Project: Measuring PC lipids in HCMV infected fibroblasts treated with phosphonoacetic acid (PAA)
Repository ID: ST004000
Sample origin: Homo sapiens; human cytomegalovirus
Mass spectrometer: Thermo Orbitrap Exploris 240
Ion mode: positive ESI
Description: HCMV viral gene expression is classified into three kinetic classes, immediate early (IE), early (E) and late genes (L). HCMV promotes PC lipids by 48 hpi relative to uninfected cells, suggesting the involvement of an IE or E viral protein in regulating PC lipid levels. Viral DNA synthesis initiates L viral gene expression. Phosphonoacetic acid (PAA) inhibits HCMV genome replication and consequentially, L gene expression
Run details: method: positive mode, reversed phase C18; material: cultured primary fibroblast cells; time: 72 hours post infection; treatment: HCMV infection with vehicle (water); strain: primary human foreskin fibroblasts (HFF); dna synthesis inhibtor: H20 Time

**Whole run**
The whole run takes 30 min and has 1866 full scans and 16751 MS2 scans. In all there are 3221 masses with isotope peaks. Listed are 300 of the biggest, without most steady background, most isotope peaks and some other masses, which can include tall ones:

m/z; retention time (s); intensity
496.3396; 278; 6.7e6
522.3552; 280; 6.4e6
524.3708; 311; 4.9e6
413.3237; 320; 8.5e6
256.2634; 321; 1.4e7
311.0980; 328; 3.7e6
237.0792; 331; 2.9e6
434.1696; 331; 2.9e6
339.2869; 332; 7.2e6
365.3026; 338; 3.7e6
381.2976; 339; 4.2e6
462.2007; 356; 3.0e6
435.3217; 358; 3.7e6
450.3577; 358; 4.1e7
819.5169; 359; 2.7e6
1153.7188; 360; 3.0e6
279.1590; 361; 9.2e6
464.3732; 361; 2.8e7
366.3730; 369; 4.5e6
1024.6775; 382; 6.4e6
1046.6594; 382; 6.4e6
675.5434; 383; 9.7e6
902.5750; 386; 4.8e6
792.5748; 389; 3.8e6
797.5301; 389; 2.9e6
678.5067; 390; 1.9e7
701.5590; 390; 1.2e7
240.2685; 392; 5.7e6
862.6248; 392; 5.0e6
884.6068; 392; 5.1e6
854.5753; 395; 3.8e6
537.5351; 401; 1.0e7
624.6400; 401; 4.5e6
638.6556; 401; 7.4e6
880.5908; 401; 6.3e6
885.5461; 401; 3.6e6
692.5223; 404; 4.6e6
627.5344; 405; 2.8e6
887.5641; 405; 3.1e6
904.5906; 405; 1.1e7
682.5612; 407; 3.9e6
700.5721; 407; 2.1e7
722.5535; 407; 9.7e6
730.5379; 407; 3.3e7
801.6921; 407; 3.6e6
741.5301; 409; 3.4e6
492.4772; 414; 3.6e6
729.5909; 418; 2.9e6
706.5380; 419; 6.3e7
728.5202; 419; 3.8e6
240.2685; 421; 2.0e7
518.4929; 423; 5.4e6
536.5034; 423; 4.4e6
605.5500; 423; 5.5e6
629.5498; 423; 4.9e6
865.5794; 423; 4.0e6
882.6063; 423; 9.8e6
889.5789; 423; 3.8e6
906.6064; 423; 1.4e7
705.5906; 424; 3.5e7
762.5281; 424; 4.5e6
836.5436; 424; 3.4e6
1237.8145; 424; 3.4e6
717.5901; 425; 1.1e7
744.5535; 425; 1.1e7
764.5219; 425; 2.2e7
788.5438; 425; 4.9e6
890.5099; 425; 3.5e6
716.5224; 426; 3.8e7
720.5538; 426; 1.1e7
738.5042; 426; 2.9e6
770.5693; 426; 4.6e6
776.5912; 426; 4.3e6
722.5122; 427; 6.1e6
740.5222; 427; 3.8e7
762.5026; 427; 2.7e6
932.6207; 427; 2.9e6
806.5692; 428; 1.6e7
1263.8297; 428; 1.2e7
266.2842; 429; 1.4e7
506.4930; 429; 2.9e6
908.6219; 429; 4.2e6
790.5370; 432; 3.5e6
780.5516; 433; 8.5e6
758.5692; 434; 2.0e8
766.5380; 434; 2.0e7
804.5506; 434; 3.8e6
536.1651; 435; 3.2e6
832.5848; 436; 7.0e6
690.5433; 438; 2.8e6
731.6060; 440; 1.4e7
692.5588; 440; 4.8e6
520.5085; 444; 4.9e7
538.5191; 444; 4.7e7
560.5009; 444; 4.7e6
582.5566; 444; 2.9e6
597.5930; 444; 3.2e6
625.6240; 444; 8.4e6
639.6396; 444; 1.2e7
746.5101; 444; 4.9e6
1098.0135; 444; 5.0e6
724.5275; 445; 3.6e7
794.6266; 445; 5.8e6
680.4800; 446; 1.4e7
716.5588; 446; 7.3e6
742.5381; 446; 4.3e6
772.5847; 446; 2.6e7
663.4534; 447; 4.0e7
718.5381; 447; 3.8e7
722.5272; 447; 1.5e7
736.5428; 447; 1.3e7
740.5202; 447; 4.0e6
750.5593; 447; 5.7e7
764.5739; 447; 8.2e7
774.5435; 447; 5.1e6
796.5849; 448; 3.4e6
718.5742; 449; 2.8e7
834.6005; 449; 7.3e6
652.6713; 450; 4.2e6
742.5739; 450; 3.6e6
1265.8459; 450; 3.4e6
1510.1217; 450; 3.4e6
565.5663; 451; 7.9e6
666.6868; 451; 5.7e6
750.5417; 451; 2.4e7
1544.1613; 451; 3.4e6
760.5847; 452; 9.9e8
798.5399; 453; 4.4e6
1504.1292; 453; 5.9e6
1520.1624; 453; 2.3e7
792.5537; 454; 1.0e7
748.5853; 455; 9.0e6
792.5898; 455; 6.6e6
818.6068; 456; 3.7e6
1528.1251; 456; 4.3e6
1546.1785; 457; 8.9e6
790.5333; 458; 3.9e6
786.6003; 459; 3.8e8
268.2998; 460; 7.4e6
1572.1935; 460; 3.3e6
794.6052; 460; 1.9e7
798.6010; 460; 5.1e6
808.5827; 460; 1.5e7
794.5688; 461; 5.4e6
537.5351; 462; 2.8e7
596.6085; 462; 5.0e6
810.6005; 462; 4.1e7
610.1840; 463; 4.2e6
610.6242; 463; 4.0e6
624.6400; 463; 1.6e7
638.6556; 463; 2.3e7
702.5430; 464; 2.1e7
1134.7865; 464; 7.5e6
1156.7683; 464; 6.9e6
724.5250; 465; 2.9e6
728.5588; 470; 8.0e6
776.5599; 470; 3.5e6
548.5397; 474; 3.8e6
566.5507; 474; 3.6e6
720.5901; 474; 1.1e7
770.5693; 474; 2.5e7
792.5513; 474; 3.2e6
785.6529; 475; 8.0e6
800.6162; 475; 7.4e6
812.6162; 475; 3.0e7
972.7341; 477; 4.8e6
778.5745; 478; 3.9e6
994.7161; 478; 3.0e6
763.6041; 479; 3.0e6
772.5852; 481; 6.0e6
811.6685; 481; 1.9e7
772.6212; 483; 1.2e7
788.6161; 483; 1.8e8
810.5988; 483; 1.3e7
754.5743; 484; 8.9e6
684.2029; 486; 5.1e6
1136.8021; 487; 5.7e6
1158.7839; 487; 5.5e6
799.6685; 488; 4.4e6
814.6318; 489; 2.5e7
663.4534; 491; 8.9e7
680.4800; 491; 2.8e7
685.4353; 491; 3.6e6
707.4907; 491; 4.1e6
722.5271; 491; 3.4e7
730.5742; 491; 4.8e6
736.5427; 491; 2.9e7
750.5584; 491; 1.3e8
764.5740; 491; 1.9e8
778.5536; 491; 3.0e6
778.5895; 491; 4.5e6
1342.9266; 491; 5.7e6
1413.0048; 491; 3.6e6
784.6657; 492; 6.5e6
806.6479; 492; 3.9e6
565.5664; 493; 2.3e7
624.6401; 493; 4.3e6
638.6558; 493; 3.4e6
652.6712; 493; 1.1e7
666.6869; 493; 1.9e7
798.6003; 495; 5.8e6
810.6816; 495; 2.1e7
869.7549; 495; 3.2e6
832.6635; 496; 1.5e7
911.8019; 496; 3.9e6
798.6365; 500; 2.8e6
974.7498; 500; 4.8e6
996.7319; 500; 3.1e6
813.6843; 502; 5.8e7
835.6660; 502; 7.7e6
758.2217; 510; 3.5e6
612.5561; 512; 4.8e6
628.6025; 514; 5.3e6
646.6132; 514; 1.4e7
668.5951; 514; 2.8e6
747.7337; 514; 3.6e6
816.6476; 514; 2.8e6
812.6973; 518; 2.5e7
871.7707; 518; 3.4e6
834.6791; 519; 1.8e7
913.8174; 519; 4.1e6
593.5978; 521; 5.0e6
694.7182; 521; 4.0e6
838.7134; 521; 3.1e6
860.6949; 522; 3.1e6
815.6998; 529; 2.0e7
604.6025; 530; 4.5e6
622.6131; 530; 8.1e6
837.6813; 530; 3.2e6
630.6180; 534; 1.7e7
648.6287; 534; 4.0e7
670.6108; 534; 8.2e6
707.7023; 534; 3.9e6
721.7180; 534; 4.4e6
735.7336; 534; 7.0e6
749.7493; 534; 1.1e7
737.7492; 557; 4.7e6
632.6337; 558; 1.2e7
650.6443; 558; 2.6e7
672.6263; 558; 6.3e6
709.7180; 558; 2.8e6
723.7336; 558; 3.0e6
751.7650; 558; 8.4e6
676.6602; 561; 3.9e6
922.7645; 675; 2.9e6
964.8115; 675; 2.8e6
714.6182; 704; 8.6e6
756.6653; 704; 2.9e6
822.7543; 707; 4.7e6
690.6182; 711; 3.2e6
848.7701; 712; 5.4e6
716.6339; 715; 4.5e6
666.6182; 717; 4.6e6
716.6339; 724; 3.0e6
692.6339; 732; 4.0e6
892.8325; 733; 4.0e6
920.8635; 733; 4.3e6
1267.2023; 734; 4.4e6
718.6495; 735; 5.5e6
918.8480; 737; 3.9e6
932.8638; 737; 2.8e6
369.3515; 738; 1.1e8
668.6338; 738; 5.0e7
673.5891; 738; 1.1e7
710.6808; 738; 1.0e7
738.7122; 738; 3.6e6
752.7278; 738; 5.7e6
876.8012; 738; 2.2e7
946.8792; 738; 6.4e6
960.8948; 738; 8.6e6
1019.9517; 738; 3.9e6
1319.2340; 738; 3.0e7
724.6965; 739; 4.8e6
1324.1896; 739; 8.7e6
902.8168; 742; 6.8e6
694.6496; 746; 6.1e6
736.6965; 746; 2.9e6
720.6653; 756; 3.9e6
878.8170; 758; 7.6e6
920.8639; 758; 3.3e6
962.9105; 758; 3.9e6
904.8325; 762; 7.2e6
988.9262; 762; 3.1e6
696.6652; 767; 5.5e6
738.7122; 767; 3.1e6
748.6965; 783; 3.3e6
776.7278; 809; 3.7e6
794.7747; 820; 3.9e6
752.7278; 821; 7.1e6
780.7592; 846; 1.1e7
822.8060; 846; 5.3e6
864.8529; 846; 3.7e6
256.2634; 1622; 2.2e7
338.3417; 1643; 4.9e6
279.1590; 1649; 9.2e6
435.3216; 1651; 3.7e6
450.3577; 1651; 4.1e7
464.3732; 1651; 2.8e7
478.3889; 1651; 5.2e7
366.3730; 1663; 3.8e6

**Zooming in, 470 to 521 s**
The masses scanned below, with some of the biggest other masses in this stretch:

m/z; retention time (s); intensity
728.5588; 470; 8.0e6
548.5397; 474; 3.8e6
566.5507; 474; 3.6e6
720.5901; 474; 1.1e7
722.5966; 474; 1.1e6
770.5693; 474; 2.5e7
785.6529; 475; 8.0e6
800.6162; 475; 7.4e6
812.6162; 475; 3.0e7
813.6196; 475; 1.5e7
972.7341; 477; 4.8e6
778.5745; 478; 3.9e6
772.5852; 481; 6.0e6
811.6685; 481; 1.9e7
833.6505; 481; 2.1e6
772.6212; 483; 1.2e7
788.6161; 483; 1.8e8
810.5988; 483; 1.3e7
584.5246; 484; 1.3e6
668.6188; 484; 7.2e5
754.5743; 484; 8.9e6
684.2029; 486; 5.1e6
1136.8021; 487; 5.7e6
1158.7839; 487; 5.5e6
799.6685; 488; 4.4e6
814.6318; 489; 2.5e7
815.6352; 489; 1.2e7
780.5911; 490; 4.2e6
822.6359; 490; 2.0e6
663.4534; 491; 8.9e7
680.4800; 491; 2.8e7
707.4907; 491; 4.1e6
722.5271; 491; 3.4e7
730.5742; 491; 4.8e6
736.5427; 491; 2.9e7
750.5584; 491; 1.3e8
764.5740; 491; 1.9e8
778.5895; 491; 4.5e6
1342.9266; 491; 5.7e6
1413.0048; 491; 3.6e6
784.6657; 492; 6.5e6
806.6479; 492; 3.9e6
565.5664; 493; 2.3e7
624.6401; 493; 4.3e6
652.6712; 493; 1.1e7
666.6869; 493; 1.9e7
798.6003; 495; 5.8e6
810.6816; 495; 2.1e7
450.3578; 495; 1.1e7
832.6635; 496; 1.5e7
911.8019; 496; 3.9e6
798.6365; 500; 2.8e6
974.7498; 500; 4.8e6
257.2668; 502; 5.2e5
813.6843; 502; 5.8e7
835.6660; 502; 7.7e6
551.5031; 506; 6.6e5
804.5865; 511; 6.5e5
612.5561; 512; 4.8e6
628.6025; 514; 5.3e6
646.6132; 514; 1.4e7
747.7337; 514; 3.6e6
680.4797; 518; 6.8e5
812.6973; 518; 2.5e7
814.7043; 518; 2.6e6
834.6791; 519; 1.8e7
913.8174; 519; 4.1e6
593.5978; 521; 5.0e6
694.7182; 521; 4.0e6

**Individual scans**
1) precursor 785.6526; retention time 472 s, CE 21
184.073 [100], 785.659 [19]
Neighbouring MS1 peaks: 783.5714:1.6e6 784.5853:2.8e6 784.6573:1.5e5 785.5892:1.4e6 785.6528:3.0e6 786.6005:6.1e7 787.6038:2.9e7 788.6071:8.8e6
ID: Likely the lipid SM 40:2;O2 (C45H89N2O6P, [M+H]+). Confidence 0.89.
Peaks: 785.659: precursor | 184.073: C5H15NO4P+

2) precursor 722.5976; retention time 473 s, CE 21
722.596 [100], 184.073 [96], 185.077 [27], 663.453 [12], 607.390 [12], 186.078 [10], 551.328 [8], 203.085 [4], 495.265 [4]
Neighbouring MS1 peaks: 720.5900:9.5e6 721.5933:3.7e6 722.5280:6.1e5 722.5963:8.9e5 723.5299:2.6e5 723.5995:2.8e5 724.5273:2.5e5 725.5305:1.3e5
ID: Likely the lipid PC O-32:0 (C40H82NO7P, [M+H]+). The selected precursor is its M+2 isotope peak. Confidence 0.72.

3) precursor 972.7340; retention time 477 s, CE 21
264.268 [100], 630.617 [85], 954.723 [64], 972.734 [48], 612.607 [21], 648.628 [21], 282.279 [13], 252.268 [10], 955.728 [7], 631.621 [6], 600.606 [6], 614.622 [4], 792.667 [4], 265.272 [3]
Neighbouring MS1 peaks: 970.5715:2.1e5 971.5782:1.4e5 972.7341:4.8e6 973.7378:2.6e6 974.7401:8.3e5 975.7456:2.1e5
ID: C54H102NO13+; most likely C54H101NO13 as [M+H]+. No structure assigned. Confidence 0.97. Class: Sphingolipids.
Peaks: 972.734: precursor | 954.723: C54H100NO12+ (loss of H2O) | 648.628: C42H82NO3+ | 630.617: C42H80NO2+ | 612.607: C42H78NO+ | 600.606: C41H78NO+ | 282.279: C18H36NO+ | 264.268: C18H34N+ | 252.268: C17H34N+

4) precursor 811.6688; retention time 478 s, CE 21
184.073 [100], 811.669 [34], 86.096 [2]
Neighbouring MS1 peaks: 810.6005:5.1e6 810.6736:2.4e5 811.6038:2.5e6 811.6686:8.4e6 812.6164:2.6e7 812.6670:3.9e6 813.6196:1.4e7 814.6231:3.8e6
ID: Level 3: SM 42:3;O2 | C47H91N2O6P | [M+H]+.
Peaks: 811.669: precursor | 184.073: C5H15NO4P+

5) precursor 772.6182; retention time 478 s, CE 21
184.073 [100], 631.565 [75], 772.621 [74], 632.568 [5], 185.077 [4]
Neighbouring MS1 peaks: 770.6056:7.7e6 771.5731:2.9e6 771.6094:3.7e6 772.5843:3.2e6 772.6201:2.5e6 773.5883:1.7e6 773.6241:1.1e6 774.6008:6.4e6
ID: Lipid PC O-36:2 (C44H86NO7P, [M+H]+); chains and positions are not fixed. Confidence 0.97.
Peaks: 772.621: precursor | 631.565: C41H75O4+ | 184.073: C5H15NO4P+

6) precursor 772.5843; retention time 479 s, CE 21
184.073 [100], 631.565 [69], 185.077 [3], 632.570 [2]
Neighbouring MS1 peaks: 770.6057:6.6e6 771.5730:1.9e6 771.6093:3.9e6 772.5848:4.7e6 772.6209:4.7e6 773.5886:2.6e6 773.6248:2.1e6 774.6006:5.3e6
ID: The ion is C43H83NO8P+. Confidence 1.00. Class: Glycerophospholipids.
Peaks: 631.565: C41H75O4+ | 184.073: C5H15NO4P+

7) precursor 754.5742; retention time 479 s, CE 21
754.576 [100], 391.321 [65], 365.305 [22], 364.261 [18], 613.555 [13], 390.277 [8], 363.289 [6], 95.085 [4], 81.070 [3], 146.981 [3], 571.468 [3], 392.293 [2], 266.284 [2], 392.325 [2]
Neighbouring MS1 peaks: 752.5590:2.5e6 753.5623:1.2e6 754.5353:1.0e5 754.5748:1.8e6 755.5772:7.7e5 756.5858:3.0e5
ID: C43H81NO7P+; most likely C43H80NO7P as [M+H]+. No structure assigned. Confidence 0.98. Class: Glycerophospholipids.
Peaks: 754.576: precursor | 613.555: C41H73O3+ | 391.321: C25H43O3+ | 390.277: C20H41NO4P+ | 365.305: C23H41O3+ | 364.261: C18H39NO4P+ | 363.289: C23H39O3+ | 95.085: C7H11+ | 81.070: C6H9+

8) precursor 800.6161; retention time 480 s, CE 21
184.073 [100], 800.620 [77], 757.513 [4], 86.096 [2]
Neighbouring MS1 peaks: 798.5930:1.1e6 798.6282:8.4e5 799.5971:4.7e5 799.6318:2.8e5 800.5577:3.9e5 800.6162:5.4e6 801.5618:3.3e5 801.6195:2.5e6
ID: The ion is C45H87NO8P+. Confidence 1.00. Class: Glycerophospholipids.
Peaks: 800.620: precursor | 184.073: C5H15NO4P+

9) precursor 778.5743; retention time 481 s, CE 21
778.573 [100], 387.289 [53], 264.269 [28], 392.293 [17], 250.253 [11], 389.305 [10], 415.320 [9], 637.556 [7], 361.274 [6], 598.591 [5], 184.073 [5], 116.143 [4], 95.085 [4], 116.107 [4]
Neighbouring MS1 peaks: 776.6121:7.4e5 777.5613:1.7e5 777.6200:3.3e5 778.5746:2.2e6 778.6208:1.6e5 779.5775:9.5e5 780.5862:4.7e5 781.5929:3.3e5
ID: The ion is C45H81NO7P+. Confidence 0.99. Class: Glycerophospholipids.
Peaks: 778.573: precursor | 637.556: C43H73O3+ | 598.591: C41H76NO+ | 415.320: C27H43O3+ | 392.293: C20H43NO4P+ | 389.305: C25H41O3+ | 387.289: C25H39O3+ | 361.274: C23H37O3+ | 264.269: C18H34N+ | 250.253: C17H32N+ | 184.073: C5H15NO4P+ | 116.143: C7H18N+ | 116.107: C6H14NO+ | 95.085: C7H11+

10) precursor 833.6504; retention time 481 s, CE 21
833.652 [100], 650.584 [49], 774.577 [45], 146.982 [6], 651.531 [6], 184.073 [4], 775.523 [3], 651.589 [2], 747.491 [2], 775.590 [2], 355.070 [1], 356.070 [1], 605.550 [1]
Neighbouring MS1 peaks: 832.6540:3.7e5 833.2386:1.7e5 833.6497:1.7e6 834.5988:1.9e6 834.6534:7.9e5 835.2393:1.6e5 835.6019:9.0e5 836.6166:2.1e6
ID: Comes out with scan 4, and the two masses fit one molecule, C47H91N2O6P, as [M+H]+ there and [M+Na]+ here. Lipid SM 42:3;O2 (C47H91N2O6P, [M+Na]+); chains and positions are not fixed. Confidence 0.94.
Peaks: 833.652: precursor | 774.577: C44H82NNaO6P+ (loss of C3H9N) | 146.982: C2H5NaO4P+

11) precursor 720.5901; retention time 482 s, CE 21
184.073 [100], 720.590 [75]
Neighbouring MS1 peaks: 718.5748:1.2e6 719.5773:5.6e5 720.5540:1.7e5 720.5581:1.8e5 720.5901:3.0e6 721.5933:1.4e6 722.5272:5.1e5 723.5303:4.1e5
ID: Lipid PC O-32:0 (C40H82NO7P, [M+H]+); chains and positions are not fixed. Confidence 0.93.
Peaks: 720.590: precursor | 184.073: C5H15NO4P+

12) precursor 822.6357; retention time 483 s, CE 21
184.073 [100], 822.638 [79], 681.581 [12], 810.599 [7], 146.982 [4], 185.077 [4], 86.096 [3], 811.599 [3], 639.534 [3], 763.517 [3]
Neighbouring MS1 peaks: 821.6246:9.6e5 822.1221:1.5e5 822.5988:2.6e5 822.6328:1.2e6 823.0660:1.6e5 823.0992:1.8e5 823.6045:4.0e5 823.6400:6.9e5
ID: Lipid PC O-40:5 (C48H88NO7P, [M+H]+); chains and positions are not fixed. Confidence 0.97.
Peaks: 822.638: precursor | 184.073: C5H15NO4P+

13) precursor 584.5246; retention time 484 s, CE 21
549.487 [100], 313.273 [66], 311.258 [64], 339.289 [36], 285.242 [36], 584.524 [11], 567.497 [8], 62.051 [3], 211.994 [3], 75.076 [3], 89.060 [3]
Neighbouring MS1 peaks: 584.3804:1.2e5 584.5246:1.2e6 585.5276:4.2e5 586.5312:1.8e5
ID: [M+NH4]+ of DG 32:1, C35H66O5 (rule-based lipid annotation).
Peaks: 584.524: precursor | 567.497: C35H67O5+ (loss of NH3) | 549.487: C35H65O4+ (loss of H2O + NH3) | 339.289: C21H39O3+ | 313.273: C19H37O3+ | 311.258: C19H35O3+ | 285.242: C17H33O3+

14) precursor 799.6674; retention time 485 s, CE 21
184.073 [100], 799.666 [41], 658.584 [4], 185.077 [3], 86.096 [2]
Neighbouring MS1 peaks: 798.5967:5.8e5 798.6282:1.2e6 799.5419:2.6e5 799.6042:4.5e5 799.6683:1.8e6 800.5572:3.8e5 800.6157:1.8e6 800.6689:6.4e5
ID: Fragments are those of a sphingomyelin. Mass fits SM 41:2;O2, C46H91N2O6P, as [M+H]+.
Peaks: 799.666: precursor | 184.073: C5H15NO4P+

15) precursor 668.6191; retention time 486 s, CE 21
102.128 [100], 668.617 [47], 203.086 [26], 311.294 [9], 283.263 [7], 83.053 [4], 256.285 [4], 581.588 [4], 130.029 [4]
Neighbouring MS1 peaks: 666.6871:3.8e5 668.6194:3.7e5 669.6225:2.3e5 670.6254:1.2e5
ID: The ion is C41H82NO5+. Confidence 0.94. Class: Glycerolipids.
Peaks: 668.617: precursor | 311.294: C20H39O2+ | 283.263: C18H35O2+

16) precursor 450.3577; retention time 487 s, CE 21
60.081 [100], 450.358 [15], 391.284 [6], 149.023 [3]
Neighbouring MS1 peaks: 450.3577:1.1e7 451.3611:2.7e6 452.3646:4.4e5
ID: The ion is C27H48NO4+. Confidence 0.97.
Peaks: 450.358: precursor | 391.284: C24H39O4+ (loss of C3H9N) | 60.081: C3H10N+

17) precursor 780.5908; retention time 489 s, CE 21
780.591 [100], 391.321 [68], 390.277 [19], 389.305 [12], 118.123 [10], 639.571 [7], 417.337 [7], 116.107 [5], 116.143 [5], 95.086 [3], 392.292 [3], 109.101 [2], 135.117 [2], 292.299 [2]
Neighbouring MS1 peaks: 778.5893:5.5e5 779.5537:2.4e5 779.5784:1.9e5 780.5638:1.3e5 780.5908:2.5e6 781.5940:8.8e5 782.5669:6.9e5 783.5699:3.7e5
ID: C45H83NO7P+; most likely C45H82NO7P as [M+H]+. No structure assigned. Confidence 0.95. Class: Glycerophospholipids.
Peaks: 780.591: precursor | 639.571: C43H75O3+ | 417.337: C27H45O3+ | 392.292: C20H43NO4P+ | 391.321: C25H43O3+ | 390.277: C20H41NO4P+ | 389.305: C25H41O3+ | 118.123: C6H16NO+ | 116.143: C7H18N+ | 116.107: C6H14NO+ | 95.086: C7H11+

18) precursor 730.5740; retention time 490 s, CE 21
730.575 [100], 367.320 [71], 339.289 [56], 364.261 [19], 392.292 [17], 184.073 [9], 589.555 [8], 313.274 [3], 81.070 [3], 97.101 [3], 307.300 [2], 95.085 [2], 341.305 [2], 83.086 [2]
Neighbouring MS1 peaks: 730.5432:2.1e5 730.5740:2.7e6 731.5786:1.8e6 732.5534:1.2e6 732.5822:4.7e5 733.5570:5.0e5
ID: The ion is C41H81NO7P+. Confidence 0.99. Class: Glycerophospholipids.
Peaks: 730.575: precursor | 589.555: C39H73O3+ | 392.292: C20H43NO4P+ | 367.320: C23H43O3+ | 364.261: C18H39NO4P+ | 339.289: C21H39O3+ | 313.274: C19H37O3+ | 184.073: C5H15NO4P+ | 81.070: C6H9+

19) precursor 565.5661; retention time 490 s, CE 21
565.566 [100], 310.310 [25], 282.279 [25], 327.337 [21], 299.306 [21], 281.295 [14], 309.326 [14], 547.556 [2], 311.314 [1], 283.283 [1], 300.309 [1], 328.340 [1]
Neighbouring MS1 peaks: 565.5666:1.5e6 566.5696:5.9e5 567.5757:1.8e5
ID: The ion is C36H73N2O2+. Confidence 1.00. Class: Fatty Acyls.
Peaks: 565.566: precursor | 547.556: C36H71N2O+ (loss of H2O) | 327.337: C20H43N2O+ | 310.310: C20H40NO+ | 309.326: C20H41N2+ | 299.306: C18H39N2O+ | 282.279: C18H36NO+ | 281.295: C18H37N2+

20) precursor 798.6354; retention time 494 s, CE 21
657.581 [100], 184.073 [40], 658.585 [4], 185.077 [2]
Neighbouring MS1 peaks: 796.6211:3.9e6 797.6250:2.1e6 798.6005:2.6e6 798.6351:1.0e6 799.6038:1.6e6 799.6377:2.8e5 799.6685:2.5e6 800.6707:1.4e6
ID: Ion formula probably C46H89NO7P+. Confidence 0.70. The spectrum may be mixed.
Peaks: 657.581: C43H77O4+ | 184.073: C5H15NO4P+

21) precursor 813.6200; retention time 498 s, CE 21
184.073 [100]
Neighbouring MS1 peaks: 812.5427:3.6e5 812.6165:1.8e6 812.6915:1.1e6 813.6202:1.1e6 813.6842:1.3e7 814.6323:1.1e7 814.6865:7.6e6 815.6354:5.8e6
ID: Lipid PC 38:3 (C46H86NO8P, [M+H]+); chains and positions are not fixed. The selected precursor is its M+1 isotope peak. Confidence 0.92. The spectrum may be mixed.

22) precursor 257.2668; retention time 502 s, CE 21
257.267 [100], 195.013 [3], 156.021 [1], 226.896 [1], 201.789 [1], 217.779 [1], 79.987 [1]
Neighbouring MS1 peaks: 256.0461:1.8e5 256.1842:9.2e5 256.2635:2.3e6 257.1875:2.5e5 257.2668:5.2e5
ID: Ion formula probably C16H34NO+. The selected precursor is its M+1 isotope peak.

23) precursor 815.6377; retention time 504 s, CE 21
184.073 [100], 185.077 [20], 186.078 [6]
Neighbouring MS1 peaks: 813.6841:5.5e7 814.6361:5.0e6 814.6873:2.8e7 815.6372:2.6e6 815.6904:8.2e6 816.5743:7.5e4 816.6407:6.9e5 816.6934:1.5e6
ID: Likely the lipid PC 38:2 (C46H88NO8P, [M+H]+). The selected precursor is its M+1 isotope peak. Confidence 0.77. The spectrum may be mixed.

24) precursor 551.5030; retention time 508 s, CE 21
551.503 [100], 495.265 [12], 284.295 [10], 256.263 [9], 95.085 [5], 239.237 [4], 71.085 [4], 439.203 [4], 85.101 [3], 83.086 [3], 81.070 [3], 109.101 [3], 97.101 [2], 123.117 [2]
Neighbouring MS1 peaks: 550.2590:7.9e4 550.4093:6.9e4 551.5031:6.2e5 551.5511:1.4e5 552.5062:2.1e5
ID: The ion is C35H67O4+.

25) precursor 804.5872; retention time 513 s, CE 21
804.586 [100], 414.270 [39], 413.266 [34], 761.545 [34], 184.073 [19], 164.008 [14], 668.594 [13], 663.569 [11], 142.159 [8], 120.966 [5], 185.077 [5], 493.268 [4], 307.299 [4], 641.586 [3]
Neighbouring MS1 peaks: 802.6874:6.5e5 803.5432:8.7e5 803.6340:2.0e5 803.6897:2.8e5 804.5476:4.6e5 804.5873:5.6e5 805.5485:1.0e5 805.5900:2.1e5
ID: The ion is C45H84NNaO7P+. Confidence 0.94. Class: Glycerophospholipids. Another ion of the same compound would help confirm this.
Peaks: 804.586: precursor | 761.545: C43H79NaO7P+ (loss of C2H5N) | 668.594: C42H79NNaO3+ | 641.586: C43H77O3+ | 493.268: C25H43NaO6P+ | 307.299: C21H39O+ | 164.008: C2H8NNaO4P+ | 142.159: C9H20N+

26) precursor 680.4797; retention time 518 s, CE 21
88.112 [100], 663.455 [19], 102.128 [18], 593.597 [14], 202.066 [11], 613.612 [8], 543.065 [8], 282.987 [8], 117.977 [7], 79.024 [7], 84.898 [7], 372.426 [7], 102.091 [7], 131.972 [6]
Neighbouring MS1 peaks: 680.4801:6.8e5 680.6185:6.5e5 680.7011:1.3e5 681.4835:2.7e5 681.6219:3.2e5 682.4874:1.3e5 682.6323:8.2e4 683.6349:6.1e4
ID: Ion formula probably C42H67NO4P+. This scan alone may not settle the call. Confidence 0.72. The spectrum may be mixed.
Peaks: 663.455: C42H64O4P+ (loss of NH3) | 202.066: C15H8N+

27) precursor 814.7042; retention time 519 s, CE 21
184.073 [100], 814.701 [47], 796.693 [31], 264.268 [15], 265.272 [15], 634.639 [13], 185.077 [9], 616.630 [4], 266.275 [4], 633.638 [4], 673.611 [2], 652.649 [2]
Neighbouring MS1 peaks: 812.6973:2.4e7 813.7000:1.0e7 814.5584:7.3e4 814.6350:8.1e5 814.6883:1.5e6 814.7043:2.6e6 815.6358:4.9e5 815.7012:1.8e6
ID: Precursor loses H2O to 796.693, C6H12O6 to 634.639.

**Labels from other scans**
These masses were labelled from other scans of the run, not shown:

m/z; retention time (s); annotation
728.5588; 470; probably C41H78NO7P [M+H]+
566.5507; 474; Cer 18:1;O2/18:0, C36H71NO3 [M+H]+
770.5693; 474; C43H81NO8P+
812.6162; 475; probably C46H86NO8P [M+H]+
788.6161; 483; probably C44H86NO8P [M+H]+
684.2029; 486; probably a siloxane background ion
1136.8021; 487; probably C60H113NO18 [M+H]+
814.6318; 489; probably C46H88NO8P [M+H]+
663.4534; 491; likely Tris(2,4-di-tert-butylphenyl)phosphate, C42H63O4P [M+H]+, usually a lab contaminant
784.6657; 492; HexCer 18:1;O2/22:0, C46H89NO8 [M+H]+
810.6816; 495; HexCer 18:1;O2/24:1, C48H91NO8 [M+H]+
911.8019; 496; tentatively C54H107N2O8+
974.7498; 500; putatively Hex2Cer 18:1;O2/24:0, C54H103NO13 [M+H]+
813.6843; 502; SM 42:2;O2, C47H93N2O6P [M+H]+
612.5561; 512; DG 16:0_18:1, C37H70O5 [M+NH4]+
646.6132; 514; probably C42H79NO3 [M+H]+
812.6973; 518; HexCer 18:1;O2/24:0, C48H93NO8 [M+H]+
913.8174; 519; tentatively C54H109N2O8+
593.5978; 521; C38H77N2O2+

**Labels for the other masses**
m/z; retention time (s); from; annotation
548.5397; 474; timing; probably [M+H-H2O]+ of the molecule that gives 566.5507 (Cer 18:1;O2/18:0)
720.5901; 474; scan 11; PC O-32:0, C40H82NO7P [M+H]+
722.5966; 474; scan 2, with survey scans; probably an isotope peak of 720.5901
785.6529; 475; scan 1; likely SM 40:2;O2, C45H89N2O6P [M+H]+
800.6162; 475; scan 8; C45H87NO8P+
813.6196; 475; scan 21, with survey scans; probably an isotope peak of 812.6162
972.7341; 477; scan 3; probably C54H101NO13 [M+H]+
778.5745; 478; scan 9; C45H81NO7P+
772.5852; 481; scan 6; C43H83NO8P+
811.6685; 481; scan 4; SM 42:3;O2, C47H91N2O6P [M+H]+
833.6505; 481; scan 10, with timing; probably [M+Na]+ of the molecule that gives 811.6685 (SM 42:3;O2)
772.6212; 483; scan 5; PC O-36:2, C44H86NO7P [M+H]+
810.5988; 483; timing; probably [M+Na]+ of the molecule that gives 788.6161 (C44H86NO8P)
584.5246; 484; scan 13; DG 32:1, C35H66O5 [M+NH4]+
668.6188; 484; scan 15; C41H82NO5+
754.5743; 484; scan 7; probably C43H80NO7P [M+H]+
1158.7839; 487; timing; probably [M+Na]+ of the molecule that gives 1136.8021 (C60H113NO18)
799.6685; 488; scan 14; SM 41:2;O2, C46H91N2O6P [M+H]+
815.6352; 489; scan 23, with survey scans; probably an isotope peak of 814.6318
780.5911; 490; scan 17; probably C45H82NO7P [M+H]+
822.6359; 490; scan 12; PC O-40:5, C48H88NO7P [M+H]+
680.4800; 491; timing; probably [M+NH4]+ of the molecule that gives 663.4534 (likely Tris(2,4-di-tert-butylphenyl)phosphate), usually a lab contaminant
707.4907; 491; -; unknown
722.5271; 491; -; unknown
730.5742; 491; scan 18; C41H81NO7P+
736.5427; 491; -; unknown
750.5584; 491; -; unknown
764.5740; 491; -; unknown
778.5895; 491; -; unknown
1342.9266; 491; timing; probably [2M+NH4]+ of the molecule that gives 663.4534 (likely Tris(2,4-di-tert-butylphenyl)phosphate), usually a lab contaminant
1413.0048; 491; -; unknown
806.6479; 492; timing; probably [M+Na]+ of the molecule that gives 784.6657 (HexCer 18:1;O2/22:0)
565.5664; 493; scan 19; C36H73N2O2+
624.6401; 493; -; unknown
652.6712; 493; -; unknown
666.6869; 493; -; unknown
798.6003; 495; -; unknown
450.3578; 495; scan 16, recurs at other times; C27H48NO4+ (perhaps background, or a peak's tail)
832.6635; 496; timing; probably [M+Na]+ of the molecule that gives 810.6816 (HexCer 18:1;O2/24:1)
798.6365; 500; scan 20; tentatively C46H89NO7P+ (the spectrum may be mixed)
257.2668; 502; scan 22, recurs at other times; perhaps an isotope peak of C16H34NO+ (perhaps background, or a peak's tail)
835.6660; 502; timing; probably [M+Na]+ of the molecule that gives 813.6843 (SM 42:2;O2)
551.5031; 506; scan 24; probably C35H67O4+
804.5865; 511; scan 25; probably C45H84NNaO7P+
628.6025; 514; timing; probably [M+H-H2O]+ of the molecule that gives 646.6132 (C42H79NO3)
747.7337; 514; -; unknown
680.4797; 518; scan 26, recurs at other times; tentatively C42H67NO4P+ (the spectrum may be mixed) (perhaps background, or a peak's tail)
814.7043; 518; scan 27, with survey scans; probably an isotope peak of 812.6973
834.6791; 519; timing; probably [M+Na]+ of the molecule that gives 812.6973 (HexCer 18:1;O2/24:0)
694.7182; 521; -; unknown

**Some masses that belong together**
- At 474 s, 2 masses probably come from one molecule, Cer 18:1;O2/18:0 (C36H71NO3): 566.5507 [M+H]+ and 548.5397 [M+H-H2O]+.
- At 481 s, 2 masses probably come from one molecule, SM 42:3;O2 (C47H91N2O6P): 811.6685 [M+H]+ and 833.6505 [M+Na]+.
- At 483 s, 2 masses probably come from one molecule, C44H86NO8P: 788.6161 [M+H]+ and 810.5988 [M+Na]+.
- At 487 s, 2 masses probably come from one molecule, C60H113NO18: 1136.8021 [M+H]+ and 1158.7839 [M+Na]+.
- At 491 s, 3 masses probably come from one molecule, likely Tris(2,4-di-tert-butylphenyl)phosphate (C42H63O4P), usually a lab contaminant: 663.4534 [M+H]+, 680.4800 [M+NH4]+ and 1342.9266 [2M+NH4]+.
- At 492 s, 2 masses probably come from one molecule, HexCer 18:1;O2/22:0 (C46H89NO8): 784.6657 [M+H]+ and 806.6479 [M+Na]+.
- At 495 s, 2 masses probably come from one molecule, HexCer 18:1;O2/24:1 (C48H91NO8): 810.6816 [M+H]+ and 832.6635 [M+Na]+.
- At 502 s, 2 masses probably come from one molecule, SM 42:2;O2 (C47H93N2O6P): 813.6843 [M+H]+ and 835.6660 [M+Na]+.
- At 514 s, 2 masses probably come from one molecule, C42H79NO3: 646.6132 [M+H]+ and 628.6025 [M+H-H2O]+.
- At 518 s, 2 masses probably come from one molecule, HexCer 18:1;O2/24:0 (C48H93NO8): 812.6973 [M+H]+ and 834.6791 [M+Na]+.